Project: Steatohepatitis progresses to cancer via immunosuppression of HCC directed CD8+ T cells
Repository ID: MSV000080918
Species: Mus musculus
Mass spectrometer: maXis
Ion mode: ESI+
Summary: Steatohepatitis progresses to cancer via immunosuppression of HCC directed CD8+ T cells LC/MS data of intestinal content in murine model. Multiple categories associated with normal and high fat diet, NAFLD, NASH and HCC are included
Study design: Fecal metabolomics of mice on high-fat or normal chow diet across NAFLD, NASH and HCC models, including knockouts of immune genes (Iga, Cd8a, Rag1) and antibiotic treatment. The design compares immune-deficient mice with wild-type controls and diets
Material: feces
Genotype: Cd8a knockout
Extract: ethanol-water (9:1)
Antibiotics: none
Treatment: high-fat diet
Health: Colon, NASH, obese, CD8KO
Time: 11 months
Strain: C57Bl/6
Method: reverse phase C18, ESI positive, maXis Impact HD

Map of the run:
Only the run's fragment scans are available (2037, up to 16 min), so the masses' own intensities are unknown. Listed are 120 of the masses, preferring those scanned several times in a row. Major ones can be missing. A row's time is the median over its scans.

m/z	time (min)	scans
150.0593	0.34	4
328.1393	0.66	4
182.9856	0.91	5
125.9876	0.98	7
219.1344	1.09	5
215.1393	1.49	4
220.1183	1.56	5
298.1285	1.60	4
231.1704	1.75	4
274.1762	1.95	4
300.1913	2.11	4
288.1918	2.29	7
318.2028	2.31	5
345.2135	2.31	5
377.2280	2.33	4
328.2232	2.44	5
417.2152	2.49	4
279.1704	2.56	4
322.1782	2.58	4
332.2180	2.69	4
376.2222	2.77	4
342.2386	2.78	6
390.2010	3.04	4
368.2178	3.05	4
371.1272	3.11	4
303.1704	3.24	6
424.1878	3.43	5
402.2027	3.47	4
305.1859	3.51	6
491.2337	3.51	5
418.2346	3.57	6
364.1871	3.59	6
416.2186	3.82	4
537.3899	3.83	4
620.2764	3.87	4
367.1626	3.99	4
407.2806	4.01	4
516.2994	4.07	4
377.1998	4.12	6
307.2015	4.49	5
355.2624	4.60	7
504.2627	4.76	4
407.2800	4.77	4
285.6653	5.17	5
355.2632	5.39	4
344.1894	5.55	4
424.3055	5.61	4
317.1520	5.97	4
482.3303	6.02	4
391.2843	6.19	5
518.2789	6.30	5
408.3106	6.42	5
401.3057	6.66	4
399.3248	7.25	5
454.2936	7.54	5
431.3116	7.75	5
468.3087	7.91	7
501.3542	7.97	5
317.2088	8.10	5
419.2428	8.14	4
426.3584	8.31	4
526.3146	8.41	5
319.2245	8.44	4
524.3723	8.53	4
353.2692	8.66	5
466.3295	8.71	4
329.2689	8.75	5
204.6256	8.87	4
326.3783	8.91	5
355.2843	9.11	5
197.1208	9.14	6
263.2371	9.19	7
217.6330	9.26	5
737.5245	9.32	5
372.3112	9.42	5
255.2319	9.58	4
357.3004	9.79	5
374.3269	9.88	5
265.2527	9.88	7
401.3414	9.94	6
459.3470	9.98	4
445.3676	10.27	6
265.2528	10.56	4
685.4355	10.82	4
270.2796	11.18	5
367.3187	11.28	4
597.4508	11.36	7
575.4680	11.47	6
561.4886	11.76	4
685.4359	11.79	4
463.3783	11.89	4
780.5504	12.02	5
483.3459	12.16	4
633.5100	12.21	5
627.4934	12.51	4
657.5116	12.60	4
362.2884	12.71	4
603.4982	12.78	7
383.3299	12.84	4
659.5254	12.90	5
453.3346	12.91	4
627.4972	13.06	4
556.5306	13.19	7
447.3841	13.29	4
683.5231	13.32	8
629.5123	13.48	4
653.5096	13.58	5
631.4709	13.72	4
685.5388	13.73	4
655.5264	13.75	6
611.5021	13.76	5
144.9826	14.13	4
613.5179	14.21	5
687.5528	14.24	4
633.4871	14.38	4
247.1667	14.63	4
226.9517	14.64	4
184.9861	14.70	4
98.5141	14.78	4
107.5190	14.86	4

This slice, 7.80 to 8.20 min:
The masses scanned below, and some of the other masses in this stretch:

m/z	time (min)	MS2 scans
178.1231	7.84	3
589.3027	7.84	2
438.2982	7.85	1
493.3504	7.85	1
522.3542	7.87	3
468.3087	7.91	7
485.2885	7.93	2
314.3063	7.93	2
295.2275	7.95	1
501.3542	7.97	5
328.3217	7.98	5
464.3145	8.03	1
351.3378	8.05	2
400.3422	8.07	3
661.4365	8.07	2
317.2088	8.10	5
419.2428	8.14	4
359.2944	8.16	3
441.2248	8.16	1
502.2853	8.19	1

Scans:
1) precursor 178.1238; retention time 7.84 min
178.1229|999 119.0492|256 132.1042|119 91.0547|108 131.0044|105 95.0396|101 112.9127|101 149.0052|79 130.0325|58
Ion formula probably C11H16NO+. This scan alone may not settle the call.

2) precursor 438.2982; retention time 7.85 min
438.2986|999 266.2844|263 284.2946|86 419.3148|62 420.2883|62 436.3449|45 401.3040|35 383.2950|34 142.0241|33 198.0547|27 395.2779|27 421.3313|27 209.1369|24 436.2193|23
A weak lead: LPE O-16:1, C21H44NO6P, [M+H]+. (p = 0.58).
Peaks: 266.2844: C18H36N+ (loss of C3H9O6P); 284.2946: C18H38NO+ (loss of C3H7O5P); 383.2950: C19H44O5P+ (loss of C2HNO); 420.2883: C21H43NO5P+ (loss of H2O); 438.2986: C21H45NO6P+ precursor

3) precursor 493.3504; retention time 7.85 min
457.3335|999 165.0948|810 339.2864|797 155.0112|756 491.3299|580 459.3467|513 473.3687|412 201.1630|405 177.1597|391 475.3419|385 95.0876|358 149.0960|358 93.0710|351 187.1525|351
Precursor loses H2O to 475.3419. Low-mass fragments fit 93.0710 C7H9+. No formula scored well. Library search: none.

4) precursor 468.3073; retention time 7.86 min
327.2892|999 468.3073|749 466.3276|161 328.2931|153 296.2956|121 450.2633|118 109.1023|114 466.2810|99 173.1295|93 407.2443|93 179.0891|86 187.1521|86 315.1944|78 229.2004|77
lysophosphatidylethanolamine; LPE 17:0; C22H46NO7P; [M+H]+.
Peaks: 109.1023: C8H13+; 296.2956: C19H38NO+ (loss of C3H9O6P); 315.1944: C13H32O6P+ (loss of C9H15NO); 327.2892: C20H39O3+ (loss of C2H8NO4P); 468.3073: C22H47NO7P+ precursor

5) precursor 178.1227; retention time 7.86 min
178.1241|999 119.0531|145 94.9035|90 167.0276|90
Ion formula probably C11H16NO+.

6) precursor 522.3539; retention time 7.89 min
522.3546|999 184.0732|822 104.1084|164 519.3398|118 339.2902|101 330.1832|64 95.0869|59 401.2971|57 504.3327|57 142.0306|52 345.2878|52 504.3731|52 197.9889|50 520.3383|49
Lipid: LPC 18:1 (C26H52NO7P, [M+H]+).
Peaks: 95.0869: C7H11+; 104.1084: C5H14NO+; 184.0732: C5H15NO4P+; 339.2902: C21H39O3+ (loss of C5H14NO4P); 522.3546: C26H53NO7P+ precursor

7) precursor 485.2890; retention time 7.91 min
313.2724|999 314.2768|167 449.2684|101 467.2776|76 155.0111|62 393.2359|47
The ion is C22H46O9P+. This scan alone may not settle the call.

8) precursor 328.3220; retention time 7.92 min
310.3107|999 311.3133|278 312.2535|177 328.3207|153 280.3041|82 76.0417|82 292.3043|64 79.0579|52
Ion C20H42NO2+, likely [M+H]+ of C20H41NO2; structure open. (p = 0.81).
Candidates for C20H41NO2 [M+H]+, with the chance of each: N,N-Dimethylsphingosine, CCCCCCCCCCCCCC=CC(O)C(CO)N(C)C, p=21%; 6-(tetradecylamino)hexanoic acid, CCCCCCCCCCCCCCNCCCCCC(=O)O, p=4%; NAE 18:0, CCCCCCCCCCCCCCCCCC(=O)NCCO, p=4%; something else, p=71%
Peaks: 310.3107: C20H40NO+ (loss of H2O); 328.3207: C20H42NO2+ precursor

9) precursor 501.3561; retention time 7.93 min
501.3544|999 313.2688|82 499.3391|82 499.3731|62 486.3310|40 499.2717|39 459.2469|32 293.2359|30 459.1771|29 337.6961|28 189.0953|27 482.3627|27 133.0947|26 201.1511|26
Ion formula probably C29H50NaO5+. Another ion of the same compound would help confirm this.

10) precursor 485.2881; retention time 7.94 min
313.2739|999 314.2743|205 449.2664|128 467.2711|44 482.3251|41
Probably LPG 16:0, C22H45O9P, as [M+H]+. (p = 0.88).
Peaks: 313.2739: C19H37O3+ (loss of C3H9O6P); 449.2664: C22H42O7P+ (loss of 2 H2O)

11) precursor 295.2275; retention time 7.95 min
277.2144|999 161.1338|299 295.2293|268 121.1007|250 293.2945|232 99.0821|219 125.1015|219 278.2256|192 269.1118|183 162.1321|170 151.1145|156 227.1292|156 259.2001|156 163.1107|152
Ion formula probably C18H31O3+. Some main peaks are unassigned, so the spectrum may be mixed.

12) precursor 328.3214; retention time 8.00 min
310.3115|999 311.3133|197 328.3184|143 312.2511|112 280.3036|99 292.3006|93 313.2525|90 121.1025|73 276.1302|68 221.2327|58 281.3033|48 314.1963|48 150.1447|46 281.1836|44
Ion C20H42NO2+, likely [M+H]+ of C20H41NO2; structure open. (p = 0.76).
Peaks: 121.1025: C9H13+; 292.3006: C20H38N+ (loss of 2 H2O); 310.3115: C20H40NO+ (loss of H2O)

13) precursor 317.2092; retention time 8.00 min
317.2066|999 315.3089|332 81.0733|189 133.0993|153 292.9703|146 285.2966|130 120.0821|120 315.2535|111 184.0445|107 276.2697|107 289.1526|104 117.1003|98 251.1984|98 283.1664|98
No formula scored well. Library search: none.

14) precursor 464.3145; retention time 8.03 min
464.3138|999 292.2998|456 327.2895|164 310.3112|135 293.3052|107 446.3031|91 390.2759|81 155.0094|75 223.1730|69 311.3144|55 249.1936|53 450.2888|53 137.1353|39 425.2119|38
A weak lead: LPE O-18:2, C23H46NO6P, [M+H]+. (p = 0.65).
Peaks: 292.2998: C20H38N+ (loss of C3H9O6P); 310.3112: C20H40NO+ (loss of C3H7O5P); 327.2895: C20H39O3+ (loss of C3H8NO3P); 446.3031: C23H45NO5P+ (loss of H2O); 464.3138: C23H47NO6P+ precursor

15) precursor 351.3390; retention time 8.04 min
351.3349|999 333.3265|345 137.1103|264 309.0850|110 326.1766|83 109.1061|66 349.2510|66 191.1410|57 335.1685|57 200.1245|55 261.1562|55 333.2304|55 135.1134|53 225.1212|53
Low-mass fragments fit 135.1134 C5H15N2O2+. No formula scored well. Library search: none.

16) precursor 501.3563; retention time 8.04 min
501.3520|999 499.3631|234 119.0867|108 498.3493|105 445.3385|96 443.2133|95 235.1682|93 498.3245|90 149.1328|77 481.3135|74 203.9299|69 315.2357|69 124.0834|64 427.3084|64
Low-mass fragments fit 149.1328 C11H17+, 119.0867 C9H11+. No formula scored well. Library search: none.

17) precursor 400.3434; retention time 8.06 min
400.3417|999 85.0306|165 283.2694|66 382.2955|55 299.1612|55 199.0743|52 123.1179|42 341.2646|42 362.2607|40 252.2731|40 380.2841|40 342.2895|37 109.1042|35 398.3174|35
Ion formula probably C23H46NO4+.

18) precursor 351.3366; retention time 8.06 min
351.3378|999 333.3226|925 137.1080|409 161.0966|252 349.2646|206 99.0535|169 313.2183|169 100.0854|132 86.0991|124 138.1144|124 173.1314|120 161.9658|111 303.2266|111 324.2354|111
Ion formula probably C22H43N2O+. This scan alone may not settle the call.

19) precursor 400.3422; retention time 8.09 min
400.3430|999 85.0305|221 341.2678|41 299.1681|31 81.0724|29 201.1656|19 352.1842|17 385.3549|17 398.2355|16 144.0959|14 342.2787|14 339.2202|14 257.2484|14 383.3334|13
The ion is C23H46NO4+.

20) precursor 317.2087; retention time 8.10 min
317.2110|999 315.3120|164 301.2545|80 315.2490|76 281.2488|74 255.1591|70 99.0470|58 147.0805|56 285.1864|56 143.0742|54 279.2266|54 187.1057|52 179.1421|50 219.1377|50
The ion is C18H30NaO3+. Another ion of the same compound would help confirm this.

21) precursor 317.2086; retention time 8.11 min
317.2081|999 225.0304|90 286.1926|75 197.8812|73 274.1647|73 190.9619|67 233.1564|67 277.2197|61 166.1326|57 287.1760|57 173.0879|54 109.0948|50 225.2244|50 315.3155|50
Ion formula probably C18H30NaO3+. Another ion of the same compound would help confirm this.

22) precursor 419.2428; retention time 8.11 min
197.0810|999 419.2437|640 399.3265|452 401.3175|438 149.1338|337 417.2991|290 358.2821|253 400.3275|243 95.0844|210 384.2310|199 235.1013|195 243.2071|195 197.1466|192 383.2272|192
Ion formula probably C24H35O6+.

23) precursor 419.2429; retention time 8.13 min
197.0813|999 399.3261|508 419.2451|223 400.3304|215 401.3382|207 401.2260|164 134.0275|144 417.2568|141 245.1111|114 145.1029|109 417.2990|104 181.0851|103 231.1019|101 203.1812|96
Ion formula probably C24H35O6+.

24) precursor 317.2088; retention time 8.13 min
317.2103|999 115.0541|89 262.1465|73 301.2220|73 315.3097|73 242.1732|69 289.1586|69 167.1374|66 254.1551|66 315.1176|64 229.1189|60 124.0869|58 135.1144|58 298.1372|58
The ion is C18H30NaO3+. Another ion of the same compound would help confirm this.

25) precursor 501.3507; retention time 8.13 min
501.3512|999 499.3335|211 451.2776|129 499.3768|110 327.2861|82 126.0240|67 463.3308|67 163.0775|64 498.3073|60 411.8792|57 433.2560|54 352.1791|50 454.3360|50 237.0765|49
No formula scored well. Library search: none.

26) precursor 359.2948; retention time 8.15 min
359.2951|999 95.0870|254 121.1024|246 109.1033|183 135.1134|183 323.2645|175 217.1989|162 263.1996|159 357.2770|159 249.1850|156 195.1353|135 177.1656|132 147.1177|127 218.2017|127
Ion formula probably C24H39O2+.

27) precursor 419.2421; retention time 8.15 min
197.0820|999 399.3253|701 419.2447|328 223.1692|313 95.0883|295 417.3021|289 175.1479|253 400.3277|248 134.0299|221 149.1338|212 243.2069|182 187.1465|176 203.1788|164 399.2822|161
Ion formula probably C24H35O6+. This scan alone may not settle the call. Some main peaks are unassigned, so the spectrum may be mixed.

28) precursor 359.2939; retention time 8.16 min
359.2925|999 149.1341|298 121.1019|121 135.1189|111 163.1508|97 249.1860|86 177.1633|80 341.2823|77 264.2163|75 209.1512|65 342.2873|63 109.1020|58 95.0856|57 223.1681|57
Low-mass fragments fit 149.1341 C11H17+, 121.1019 C9H13+, 109.1020 C8H13+, 95.0856 C7H11+. No formula scored well. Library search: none.

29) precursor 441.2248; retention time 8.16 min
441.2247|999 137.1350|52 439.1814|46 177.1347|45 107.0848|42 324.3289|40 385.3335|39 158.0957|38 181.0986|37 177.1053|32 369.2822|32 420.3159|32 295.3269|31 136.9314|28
Ion formula probably C24H34NaO6+. This scan alone may not settle the call.

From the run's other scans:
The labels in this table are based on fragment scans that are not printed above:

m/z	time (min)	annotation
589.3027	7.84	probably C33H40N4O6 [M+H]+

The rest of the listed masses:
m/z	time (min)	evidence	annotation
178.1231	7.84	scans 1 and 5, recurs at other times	tentatively C11H16NO+ (perhaps background, or a peak's tail)
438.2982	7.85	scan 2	tentatively LPE O-16:1, C21H44NO6P [M+H]+
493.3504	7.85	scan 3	unassigned
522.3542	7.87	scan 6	LPC 18:1, C26H52NO7P [M+H]+
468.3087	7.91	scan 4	LPE 17:0, C22H46NO7P [M+H]+
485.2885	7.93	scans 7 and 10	likely LPG 16:0, C22H45O9P [M+H]+
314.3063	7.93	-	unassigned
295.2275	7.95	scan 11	tentatively C18H31O3+ (the spectrum may be mixed)
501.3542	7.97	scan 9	tentatively C29H50NaO5+
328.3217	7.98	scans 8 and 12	probably C20H41NO2 [M+H]+
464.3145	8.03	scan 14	tentatively LPE O-18:2, C23H46NO6P [M+H]+
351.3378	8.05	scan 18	tentatively C22H43N2O+
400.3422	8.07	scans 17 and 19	tentatively C23H46NO4+
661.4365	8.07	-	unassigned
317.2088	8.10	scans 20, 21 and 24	probably C18H30NaO3+
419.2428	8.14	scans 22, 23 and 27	tentatively C24H35O6+
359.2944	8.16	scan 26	tentatively C24H39O2+
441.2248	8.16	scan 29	tentatively C24H34NaO6+
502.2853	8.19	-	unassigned